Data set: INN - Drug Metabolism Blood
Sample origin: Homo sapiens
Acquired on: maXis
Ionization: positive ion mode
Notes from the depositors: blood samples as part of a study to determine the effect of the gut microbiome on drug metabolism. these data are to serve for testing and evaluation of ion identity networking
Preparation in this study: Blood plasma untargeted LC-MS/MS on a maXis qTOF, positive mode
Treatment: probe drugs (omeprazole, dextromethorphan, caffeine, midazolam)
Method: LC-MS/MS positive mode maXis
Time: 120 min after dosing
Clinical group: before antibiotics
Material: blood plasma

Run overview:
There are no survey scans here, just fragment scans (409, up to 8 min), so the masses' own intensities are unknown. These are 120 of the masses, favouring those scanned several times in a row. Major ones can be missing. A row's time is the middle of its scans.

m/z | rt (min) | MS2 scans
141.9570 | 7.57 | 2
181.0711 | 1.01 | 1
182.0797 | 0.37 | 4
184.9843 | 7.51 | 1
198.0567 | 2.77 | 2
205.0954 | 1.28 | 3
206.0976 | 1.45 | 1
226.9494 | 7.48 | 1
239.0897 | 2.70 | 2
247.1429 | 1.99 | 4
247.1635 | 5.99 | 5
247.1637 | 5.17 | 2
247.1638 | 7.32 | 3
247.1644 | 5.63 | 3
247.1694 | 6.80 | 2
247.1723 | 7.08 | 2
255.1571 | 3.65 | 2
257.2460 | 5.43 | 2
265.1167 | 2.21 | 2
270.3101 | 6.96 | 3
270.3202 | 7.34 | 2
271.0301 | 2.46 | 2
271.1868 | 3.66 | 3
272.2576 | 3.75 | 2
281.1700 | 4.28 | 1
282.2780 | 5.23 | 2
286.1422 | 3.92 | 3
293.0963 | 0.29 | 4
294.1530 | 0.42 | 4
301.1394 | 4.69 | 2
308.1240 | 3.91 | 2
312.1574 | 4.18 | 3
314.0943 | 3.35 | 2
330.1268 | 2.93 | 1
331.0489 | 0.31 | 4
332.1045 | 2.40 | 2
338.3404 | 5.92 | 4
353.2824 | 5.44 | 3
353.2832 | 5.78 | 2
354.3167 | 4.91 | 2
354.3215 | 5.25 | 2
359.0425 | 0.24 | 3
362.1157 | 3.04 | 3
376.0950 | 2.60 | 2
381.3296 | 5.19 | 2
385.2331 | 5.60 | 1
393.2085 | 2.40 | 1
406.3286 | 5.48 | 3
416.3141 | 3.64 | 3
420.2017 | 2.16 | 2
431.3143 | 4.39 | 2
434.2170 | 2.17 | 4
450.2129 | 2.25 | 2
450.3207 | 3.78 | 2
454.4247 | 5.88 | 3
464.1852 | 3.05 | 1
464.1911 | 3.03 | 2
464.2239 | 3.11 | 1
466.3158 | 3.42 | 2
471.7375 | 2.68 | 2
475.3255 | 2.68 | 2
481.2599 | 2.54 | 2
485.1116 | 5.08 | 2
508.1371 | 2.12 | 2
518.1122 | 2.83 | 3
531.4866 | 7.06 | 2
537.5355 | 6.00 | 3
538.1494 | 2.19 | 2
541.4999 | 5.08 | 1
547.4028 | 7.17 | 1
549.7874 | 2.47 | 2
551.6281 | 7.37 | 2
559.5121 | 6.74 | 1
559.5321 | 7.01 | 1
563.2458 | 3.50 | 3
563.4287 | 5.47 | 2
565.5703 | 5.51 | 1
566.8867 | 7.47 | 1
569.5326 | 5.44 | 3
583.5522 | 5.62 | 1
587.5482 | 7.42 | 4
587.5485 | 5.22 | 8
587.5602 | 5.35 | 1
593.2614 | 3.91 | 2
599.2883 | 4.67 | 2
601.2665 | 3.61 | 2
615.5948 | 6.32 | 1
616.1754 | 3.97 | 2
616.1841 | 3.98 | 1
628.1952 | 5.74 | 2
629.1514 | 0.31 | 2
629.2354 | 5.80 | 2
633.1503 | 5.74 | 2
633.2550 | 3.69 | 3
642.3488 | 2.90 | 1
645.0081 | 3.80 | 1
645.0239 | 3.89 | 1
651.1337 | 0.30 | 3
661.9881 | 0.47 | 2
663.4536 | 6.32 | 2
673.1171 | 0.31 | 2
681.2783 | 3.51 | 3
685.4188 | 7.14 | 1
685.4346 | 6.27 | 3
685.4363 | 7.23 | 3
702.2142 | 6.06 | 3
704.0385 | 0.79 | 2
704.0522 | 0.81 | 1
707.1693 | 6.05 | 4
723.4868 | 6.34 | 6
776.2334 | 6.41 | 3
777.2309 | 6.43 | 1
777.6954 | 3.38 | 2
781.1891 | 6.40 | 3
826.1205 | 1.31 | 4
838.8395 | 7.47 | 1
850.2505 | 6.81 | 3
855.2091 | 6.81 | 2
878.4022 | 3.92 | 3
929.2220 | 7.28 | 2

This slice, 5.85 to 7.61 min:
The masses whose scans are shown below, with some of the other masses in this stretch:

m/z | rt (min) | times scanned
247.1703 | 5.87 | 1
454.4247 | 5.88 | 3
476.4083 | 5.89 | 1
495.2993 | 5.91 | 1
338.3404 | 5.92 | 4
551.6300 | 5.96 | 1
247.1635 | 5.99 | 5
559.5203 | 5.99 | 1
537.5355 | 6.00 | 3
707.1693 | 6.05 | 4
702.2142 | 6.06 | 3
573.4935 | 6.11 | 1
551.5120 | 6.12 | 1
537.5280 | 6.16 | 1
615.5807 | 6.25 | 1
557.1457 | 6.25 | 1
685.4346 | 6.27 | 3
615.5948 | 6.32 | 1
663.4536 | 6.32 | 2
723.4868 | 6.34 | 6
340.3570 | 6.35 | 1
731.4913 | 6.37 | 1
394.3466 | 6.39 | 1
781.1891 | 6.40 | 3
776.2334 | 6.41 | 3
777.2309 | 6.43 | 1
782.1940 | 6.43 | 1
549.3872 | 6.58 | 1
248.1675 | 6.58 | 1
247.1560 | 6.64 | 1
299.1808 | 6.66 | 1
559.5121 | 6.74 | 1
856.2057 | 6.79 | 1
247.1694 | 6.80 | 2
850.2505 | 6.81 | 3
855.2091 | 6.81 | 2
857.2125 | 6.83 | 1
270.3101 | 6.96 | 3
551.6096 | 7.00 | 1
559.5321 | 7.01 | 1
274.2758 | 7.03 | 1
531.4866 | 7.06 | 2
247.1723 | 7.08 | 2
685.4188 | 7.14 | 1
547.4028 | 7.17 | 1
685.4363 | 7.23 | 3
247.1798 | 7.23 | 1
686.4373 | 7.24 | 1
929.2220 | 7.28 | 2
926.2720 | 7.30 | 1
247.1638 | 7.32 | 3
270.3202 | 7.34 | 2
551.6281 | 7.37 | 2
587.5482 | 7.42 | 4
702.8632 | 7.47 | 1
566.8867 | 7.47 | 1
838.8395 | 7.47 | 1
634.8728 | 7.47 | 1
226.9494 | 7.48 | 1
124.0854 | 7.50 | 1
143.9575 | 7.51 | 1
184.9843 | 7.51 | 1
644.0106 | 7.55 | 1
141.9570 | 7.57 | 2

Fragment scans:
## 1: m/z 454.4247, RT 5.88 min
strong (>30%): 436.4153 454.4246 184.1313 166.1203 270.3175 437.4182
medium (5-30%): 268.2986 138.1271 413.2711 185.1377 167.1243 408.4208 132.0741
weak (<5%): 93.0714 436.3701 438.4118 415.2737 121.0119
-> [M+H]+ of C28H55NO3; a weak lead is 10-(octadecylamino)-10-oxodecanoic acid, CCCCCCCCCCCCCCCCCCNC(=O)CCCCCCCCC(=O)O or something close to it. Confidence 0.63. Likely class: Fatty Acyls.
Assigned peaks:
  93.0714: C7H9+
  138.1271: C9H16N+
  184.1313: C10H18NO2+
  268.2986: C18H38N+
  270.3175: C18H40N+
  408.4208: C27H54NO+
  436.4153: C28H54NO2+
  454.4246: precursor

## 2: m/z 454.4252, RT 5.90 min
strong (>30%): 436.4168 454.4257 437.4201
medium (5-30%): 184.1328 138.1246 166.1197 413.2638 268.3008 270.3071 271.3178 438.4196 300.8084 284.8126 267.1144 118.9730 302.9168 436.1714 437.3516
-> Best ion formula, uncertain: C28H56NO3+. Confidence 0.86.
Assigned peaks:
  184.1328: C10H18NO2+
  268.3008: C18H38N+
  436.4168: C28H54NO2+
  454.4257: precursor

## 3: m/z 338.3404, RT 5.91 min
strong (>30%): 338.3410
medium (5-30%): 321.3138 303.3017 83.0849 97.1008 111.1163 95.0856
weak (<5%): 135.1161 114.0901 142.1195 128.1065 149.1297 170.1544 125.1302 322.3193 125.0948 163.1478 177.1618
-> C22H43NO, seen as [M+H]+: FA 22:1 amide. Belongs to fatty acid amide.
Assigned peaks:
  83.0849: C6H11+
  95.0856: C7H11+
  97.1008: C7H13+
  111.1163: C8H15+
  114.0901: C6H12NO+
  125.0948: C8H13O+
  128.1065: C7H14NO+
  135.1161: C10H15+
  163.1478: C12H19+
  170.1544: C10H20NO+
  177.1618: C13H21+
  303.3017: C22H39+
  321.3138: C22H41O+
  338.3410: precursor

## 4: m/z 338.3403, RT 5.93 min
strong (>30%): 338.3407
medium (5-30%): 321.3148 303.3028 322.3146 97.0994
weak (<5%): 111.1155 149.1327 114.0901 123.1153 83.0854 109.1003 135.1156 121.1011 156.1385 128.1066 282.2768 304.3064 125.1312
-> [M+H]+ of FA 22:1 amide, C22H43NO; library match, given at the level the spectrum supports. Class: fatty acid amide.
Assigned peaks:
  83.0854: C6H11+
  97.0994: C7H13+
  109.1003: C8H13+
  111.1155: C8H15+
  114.0901: C6H12NO+
  121.1011: C9H13+
  123.1153: C9H15+
  125.1312: C9H17+
  128.1066: C7H14NO+
  135.1156: C10H15+
  149.1327: C11H17+
  156.1385: C9H18NO+
  282.2768: C18H36NO+
  303.3028: C22H39+
  321.3148: C22H41O+
  338.3407: precursor

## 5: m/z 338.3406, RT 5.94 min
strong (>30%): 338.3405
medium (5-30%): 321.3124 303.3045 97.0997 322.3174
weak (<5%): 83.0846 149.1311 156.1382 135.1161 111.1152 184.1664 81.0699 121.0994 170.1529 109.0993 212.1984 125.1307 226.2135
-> Lipid FA 22:1 amide (C22H43NO, [M+H]+), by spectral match. The chain is known only by its carbons and double bonds. Class: fatty acid amide.
Assigned peaks:
  81.0699: C6H9+
  83.0846: C6H11+
  97.0997: C7H13+
  109.0993: C8H13+
  111.1152: C8H15+
  121.0994: C9H13+
  125.1307: C9H17+
  135.1161: C10H15+
  149.1311: C11H17+
  156.1382: C9H18NO+
  170.1529: C10H20NO+
  212.1984: C13H26NO+
  303.3045: C22H39+
  321.3124: C22H41O+
  338.3405: precursor

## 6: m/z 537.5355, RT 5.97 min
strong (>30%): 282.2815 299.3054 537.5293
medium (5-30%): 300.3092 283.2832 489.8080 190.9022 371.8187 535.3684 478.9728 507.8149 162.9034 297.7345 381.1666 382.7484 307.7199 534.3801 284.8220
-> Best ion formula, uncertain: C34H69N2O2+. Much of the strong signal is not assigned to this ion.

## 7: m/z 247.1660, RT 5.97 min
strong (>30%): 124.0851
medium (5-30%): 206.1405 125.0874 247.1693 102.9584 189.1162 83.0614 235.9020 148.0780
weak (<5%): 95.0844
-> Best ion formula, uncertain: C12H19N6+. Confidence 0.74.
Assigned peaks:
  83.0614: C4H7N2+
  95.0844: C7H11+
  124.0851: C6H10N3+
  206.1405: C10H16N5+
  247.1693: precursor

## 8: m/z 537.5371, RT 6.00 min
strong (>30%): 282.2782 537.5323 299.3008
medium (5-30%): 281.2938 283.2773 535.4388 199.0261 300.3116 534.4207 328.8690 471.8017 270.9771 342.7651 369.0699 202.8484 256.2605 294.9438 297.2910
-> [M+H]+ of C34H68N2O2; a weak lead is N-[2-(hexadecanoylamino)ethyl]hexadecanamide, CCCCCCCCCCCCCCCC(=O)NCCNC(=O)CCCCCCCCCCCCCCC or something close to it. Confidence 0.50. Likely class: Fatty Acyls.
Possible structures for C34H68N2O2 [M+H]+ (probability):
  0.40 N-[2-(hexadecanoylamino)ethyl]hexadecanamide, CCCCCCCCCCCCCCCC(=O)NCCNC(=O)CCCCCCCCCCCCCCC
  0.04 2-hexyl-N-[2-(2-hexyldecanoylamino)ethyl]decanamide, CCCCCCCCC(CCCCCC)C(=O)NCCNC(=O)C(CCCCCC)CCCCCCCC
  0.56 none of these
Assigned peaks:
  256.2605: C16H34NO+
  281.2938: C18H37N2+
  282.2782: C18H36NO+
  283.2773: C17H35N2O+
  297.2910: C18H37N2O+
  537.5323: precursor

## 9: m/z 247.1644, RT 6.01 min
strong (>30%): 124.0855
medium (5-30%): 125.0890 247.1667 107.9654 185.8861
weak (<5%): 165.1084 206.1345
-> Best ion formula, uncertain: C12H19N6+. This scan alone may not settle the call. Confidence 0.88.
Assigned peaks:
  124.0855: C6H10N3+
  247.1667: precursor

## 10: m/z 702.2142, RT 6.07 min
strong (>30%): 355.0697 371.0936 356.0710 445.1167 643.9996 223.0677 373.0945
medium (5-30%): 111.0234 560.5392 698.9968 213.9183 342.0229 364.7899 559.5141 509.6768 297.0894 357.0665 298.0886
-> Likely siloxane background ion. This scan alone may not settle the call. Confidence 0.93.

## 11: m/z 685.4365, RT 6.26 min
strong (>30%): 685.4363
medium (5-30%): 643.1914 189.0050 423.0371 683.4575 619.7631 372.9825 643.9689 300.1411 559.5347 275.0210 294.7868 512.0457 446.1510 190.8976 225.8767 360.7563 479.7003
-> The ion is C42H63NaO4P+. This ion alone may not settle the call.

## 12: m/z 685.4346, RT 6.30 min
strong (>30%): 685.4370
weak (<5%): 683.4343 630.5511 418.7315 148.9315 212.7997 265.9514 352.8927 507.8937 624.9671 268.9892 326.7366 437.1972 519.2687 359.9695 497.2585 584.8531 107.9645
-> The ion is C42H63NaO4P+. This ion alone may not settle the call.

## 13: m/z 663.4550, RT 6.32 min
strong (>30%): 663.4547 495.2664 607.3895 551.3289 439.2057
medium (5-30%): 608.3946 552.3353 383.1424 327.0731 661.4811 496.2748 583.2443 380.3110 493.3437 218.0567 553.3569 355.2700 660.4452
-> The ion is C42H64O4P+. Confidence 0.99. Likely class: Organic phosphoric acids and derivatives.
Assigned peaks:
  383.1424: C22H24O4P+
  439.2057: C26H32O4P+
  493.3437: C29H50O4P+
  495.2664: C30H40O4P+
  551.3289: C34H48O4P+
  607.3895: C38H56O4P+
  663.4547: precursor

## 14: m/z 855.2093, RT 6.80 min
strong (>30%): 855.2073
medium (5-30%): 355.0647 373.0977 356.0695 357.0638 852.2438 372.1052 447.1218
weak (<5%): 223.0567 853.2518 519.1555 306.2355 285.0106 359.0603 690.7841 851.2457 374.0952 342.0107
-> Best ion formula, uncertain: C42H40NaO18+. Confidence 0.52.
Assigned peaks:
  285.0106: C7H9O12+
  855.2073: precursor

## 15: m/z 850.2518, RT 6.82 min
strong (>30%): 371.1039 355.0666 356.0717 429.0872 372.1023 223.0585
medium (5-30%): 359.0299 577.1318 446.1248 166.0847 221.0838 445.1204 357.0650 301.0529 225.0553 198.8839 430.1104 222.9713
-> Likely siloxane background ion. This scan alone may not settle the call. Confidence 0.93.

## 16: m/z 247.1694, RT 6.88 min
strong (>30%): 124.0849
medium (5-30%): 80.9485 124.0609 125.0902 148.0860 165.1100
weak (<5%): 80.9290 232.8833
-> Best ion formula, uncertain: C12H19N6+. This scan alone may not settle the call. Much of the strong signal is not assigned to this ion.

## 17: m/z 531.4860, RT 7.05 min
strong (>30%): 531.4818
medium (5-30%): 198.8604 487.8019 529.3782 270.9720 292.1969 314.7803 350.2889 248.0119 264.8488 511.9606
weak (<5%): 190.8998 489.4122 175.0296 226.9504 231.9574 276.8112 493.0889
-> The ion is C32H64N2NaO2+. This ion alone may not settle the call.

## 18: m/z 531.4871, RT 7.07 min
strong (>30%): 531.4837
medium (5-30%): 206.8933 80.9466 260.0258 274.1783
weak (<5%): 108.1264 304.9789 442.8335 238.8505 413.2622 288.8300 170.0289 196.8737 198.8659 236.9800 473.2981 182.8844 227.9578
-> The ion is C32H64N2NaO2+. This ion alone may not settle the call.

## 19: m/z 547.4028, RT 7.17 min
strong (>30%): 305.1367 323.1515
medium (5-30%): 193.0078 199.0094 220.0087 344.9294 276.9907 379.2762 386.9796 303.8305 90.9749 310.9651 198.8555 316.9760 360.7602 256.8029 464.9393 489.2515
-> Best ion formula, uncertain: C33H55O6+. Much of the strong signal is not assigned to this ion.

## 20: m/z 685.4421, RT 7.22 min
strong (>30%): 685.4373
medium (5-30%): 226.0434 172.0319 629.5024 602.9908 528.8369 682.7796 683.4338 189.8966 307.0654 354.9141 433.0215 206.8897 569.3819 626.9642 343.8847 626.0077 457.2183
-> Likely siloxane background ion. This scan alone may not settle the call. Confidence 0.88.

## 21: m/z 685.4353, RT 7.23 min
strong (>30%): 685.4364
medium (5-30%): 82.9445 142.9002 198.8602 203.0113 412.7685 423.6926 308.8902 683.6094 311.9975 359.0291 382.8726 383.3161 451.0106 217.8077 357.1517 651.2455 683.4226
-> Likely siloxane background ion. This scan alone may not settle the call. Confidence 0.93.

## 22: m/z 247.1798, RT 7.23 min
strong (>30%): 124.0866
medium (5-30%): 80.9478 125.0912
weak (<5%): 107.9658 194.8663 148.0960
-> Candidate ion formulas, none certain: C15H23N2O+ 0.22. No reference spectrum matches.

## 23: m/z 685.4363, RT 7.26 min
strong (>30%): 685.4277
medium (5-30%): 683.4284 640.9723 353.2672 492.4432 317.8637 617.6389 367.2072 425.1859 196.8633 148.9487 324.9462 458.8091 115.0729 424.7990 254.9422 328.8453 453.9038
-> Likely siloxane background ion. This scan alone may not settle the call. Confidence 0.93.

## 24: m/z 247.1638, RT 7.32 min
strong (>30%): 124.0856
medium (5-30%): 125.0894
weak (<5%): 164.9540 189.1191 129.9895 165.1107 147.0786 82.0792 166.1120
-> Best ion formula, uncertain: C12H19N6+. This scan alone may not settle the call. Confidence 0.86.
Assigned peaks:
  124.0856: C6H10N3+

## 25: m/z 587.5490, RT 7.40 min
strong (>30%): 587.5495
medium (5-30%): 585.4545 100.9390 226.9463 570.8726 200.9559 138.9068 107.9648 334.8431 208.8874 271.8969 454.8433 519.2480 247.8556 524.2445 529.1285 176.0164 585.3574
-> The ion is C36H72N2NaO2+. This ion alone may not settle the call.

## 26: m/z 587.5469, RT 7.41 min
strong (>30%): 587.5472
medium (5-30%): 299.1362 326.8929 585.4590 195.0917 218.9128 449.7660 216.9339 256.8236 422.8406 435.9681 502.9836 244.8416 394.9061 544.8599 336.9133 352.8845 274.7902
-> The ion is C36H72N2NaO2+. This ion alone may not settle the call.

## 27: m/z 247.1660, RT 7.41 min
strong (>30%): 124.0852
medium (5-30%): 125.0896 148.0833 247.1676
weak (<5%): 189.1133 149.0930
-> Best ion formula, uncertain: C12H19N6+. Confidence 0.74.
Assigned peaks:
  124.0852: C6H10N3+
  247.1676: precursor

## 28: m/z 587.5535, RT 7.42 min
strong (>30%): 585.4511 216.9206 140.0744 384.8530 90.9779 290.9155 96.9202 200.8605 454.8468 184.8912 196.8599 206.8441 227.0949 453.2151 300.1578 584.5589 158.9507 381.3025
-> The ion is C36H72N2NaO2+. This ion alone may not settle the call.

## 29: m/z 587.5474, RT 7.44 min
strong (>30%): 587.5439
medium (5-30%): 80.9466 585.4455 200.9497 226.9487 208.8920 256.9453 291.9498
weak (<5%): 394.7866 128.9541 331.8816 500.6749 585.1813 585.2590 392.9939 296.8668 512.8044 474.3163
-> Best ion formula, uncertain: C36H72N2NaO2+. This ion alone may not settle the call.

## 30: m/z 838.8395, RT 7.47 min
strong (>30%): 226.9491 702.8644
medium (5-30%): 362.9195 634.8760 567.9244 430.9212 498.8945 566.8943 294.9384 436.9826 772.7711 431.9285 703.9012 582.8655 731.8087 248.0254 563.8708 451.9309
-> Likely salt cluster ion. This scan alone may not settle the call. Confidence 0.71.

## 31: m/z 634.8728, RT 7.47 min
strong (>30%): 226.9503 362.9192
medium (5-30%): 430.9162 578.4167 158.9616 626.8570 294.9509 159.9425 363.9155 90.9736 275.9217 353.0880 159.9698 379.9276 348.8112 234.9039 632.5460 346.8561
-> Likely salt cluster ion. This scan alone may not settle the call. Confidence 0.70.

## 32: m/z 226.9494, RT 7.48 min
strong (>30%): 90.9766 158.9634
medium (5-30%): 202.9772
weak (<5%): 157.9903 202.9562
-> Likely salt cluster ion. This scan alone may not settle the call. Confidence 0.91.

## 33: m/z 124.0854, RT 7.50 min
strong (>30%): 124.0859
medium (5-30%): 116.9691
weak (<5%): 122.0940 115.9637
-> Likely inorganic or metal-containing ion. This scan alone may not settle the call. Confidence 0.73.

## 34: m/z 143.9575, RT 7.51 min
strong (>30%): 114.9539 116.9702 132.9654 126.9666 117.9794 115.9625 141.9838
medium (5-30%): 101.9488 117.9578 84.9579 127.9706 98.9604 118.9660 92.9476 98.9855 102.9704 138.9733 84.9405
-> Likely inorganic or metal-containing ion. Confidence 0.80.

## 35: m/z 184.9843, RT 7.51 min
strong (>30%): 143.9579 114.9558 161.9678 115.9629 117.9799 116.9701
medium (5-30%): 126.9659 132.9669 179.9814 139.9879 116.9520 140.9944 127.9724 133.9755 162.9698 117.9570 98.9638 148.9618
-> Likely inorganic or metal-containing ion. Confidence 0.80.

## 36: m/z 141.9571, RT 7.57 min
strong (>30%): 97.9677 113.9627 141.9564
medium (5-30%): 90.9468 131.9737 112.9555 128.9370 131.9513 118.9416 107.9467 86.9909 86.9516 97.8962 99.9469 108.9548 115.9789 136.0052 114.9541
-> Likely inorganic or metal-containing ion. Confidence 0.80.

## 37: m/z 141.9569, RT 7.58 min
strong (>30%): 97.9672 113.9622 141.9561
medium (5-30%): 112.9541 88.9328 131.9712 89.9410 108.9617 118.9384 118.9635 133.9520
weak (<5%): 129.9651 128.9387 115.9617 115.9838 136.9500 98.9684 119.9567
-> Likely inorganic or metal-containing ion. Confidence 0.80.

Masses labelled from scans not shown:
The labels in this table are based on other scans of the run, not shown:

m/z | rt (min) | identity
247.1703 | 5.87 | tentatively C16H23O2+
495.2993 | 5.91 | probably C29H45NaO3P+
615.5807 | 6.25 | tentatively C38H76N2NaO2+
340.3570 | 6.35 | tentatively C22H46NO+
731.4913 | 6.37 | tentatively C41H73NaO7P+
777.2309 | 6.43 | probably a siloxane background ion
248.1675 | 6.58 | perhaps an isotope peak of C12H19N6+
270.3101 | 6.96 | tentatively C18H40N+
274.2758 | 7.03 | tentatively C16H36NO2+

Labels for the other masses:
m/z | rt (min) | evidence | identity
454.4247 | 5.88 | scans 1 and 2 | tentatively 10-(octadecylamino)-10-oxodecanoic acid or an isomer, C28H55NO3 [M+H]+, usually a lab contaminant
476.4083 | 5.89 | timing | probably [M+Na]+ of the molecule that gives 454.4247 (tentatively 10-(octadecylamino)-10-oxodecanoic acid or an isomer), usually a lab contaminant
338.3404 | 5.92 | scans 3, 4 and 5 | putatively FA 22:1 amide, C22H43NO [M+H]+, usually a lab contaminant
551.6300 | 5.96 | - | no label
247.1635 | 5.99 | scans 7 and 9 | tentatively C12H19N6+
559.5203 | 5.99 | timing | probably [M+Na]+ of the molecule that gives 537.5355 (tentatively N-[2-(hexadecanoylamino)ethyl]hexadecanamide or an isomer), usually a lab contaminant
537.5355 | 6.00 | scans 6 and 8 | tentatively N-[2-(hexadecanoylamino)ethyl]hexadecanamide or an isomer, C34H68N2O2 [M+H]+, usually a lab contaminant
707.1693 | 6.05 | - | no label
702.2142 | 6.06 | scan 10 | probably a siloxane background ion
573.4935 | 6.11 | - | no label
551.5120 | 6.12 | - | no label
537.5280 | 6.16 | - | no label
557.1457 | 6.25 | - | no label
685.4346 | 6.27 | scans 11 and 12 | probably C42H63NaO4P+
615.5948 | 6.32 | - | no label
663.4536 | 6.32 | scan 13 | C42H64O4P+
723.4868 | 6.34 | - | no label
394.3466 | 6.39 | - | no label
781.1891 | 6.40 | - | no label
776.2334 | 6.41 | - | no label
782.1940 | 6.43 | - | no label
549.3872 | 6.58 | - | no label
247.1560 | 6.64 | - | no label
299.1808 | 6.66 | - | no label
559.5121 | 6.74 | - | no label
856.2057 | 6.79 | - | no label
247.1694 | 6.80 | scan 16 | tentatively C12H19N6+ (the spectrum may be mixed)
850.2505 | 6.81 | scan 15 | probably a siloxane background ion
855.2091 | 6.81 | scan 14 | tentatively C42H40NaO18+
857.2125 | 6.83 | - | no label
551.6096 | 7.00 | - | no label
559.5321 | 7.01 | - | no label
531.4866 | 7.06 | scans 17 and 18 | probably C32H64N2NaO2+
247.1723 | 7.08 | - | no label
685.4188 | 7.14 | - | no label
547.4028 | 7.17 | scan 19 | tentatively C33H55O6+ (the spectrum may be mixed)
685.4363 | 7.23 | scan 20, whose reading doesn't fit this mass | no label
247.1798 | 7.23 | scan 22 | no label
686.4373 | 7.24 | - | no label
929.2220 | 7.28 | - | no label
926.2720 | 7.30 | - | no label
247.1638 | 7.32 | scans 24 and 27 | tentatively C12H19N6+
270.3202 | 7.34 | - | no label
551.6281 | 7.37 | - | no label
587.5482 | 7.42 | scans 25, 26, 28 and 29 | probably C36H72N2NaO2+
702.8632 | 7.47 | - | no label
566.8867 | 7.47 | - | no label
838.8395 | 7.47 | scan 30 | probably a salt cluster ion
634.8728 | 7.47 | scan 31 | probably a salt cluster ion
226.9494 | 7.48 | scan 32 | probably a salt cluster ion
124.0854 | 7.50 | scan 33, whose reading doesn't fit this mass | no label
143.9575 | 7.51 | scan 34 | probably an inorganic or metal-containing ion
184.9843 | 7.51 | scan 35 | probably an inorganic or metal-containing ion
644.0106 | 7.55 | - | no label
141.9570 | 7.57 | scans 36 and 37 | probably an inorganic or metal-containing ion

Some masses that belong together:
- At 5.88 min, 2 masses probably come from one molecule, tentatively 10-(octadecylamino)-10-oxodecanoic acid or an isomer (C28H55NO3), usually a lab contaminant: 454.4247 [M+H]+ and 476.4083 [M+Na]+.
- At 6.00 min, 2 masses probably come from one molecule, tentatively N-[2-(hexadecanoylamino)ethyl]hexadecanamide or an isomer (C34H68N2O2), usually a lab contaminant: 537.5355 [M+H]+ and 559.5203 [M+Na]+.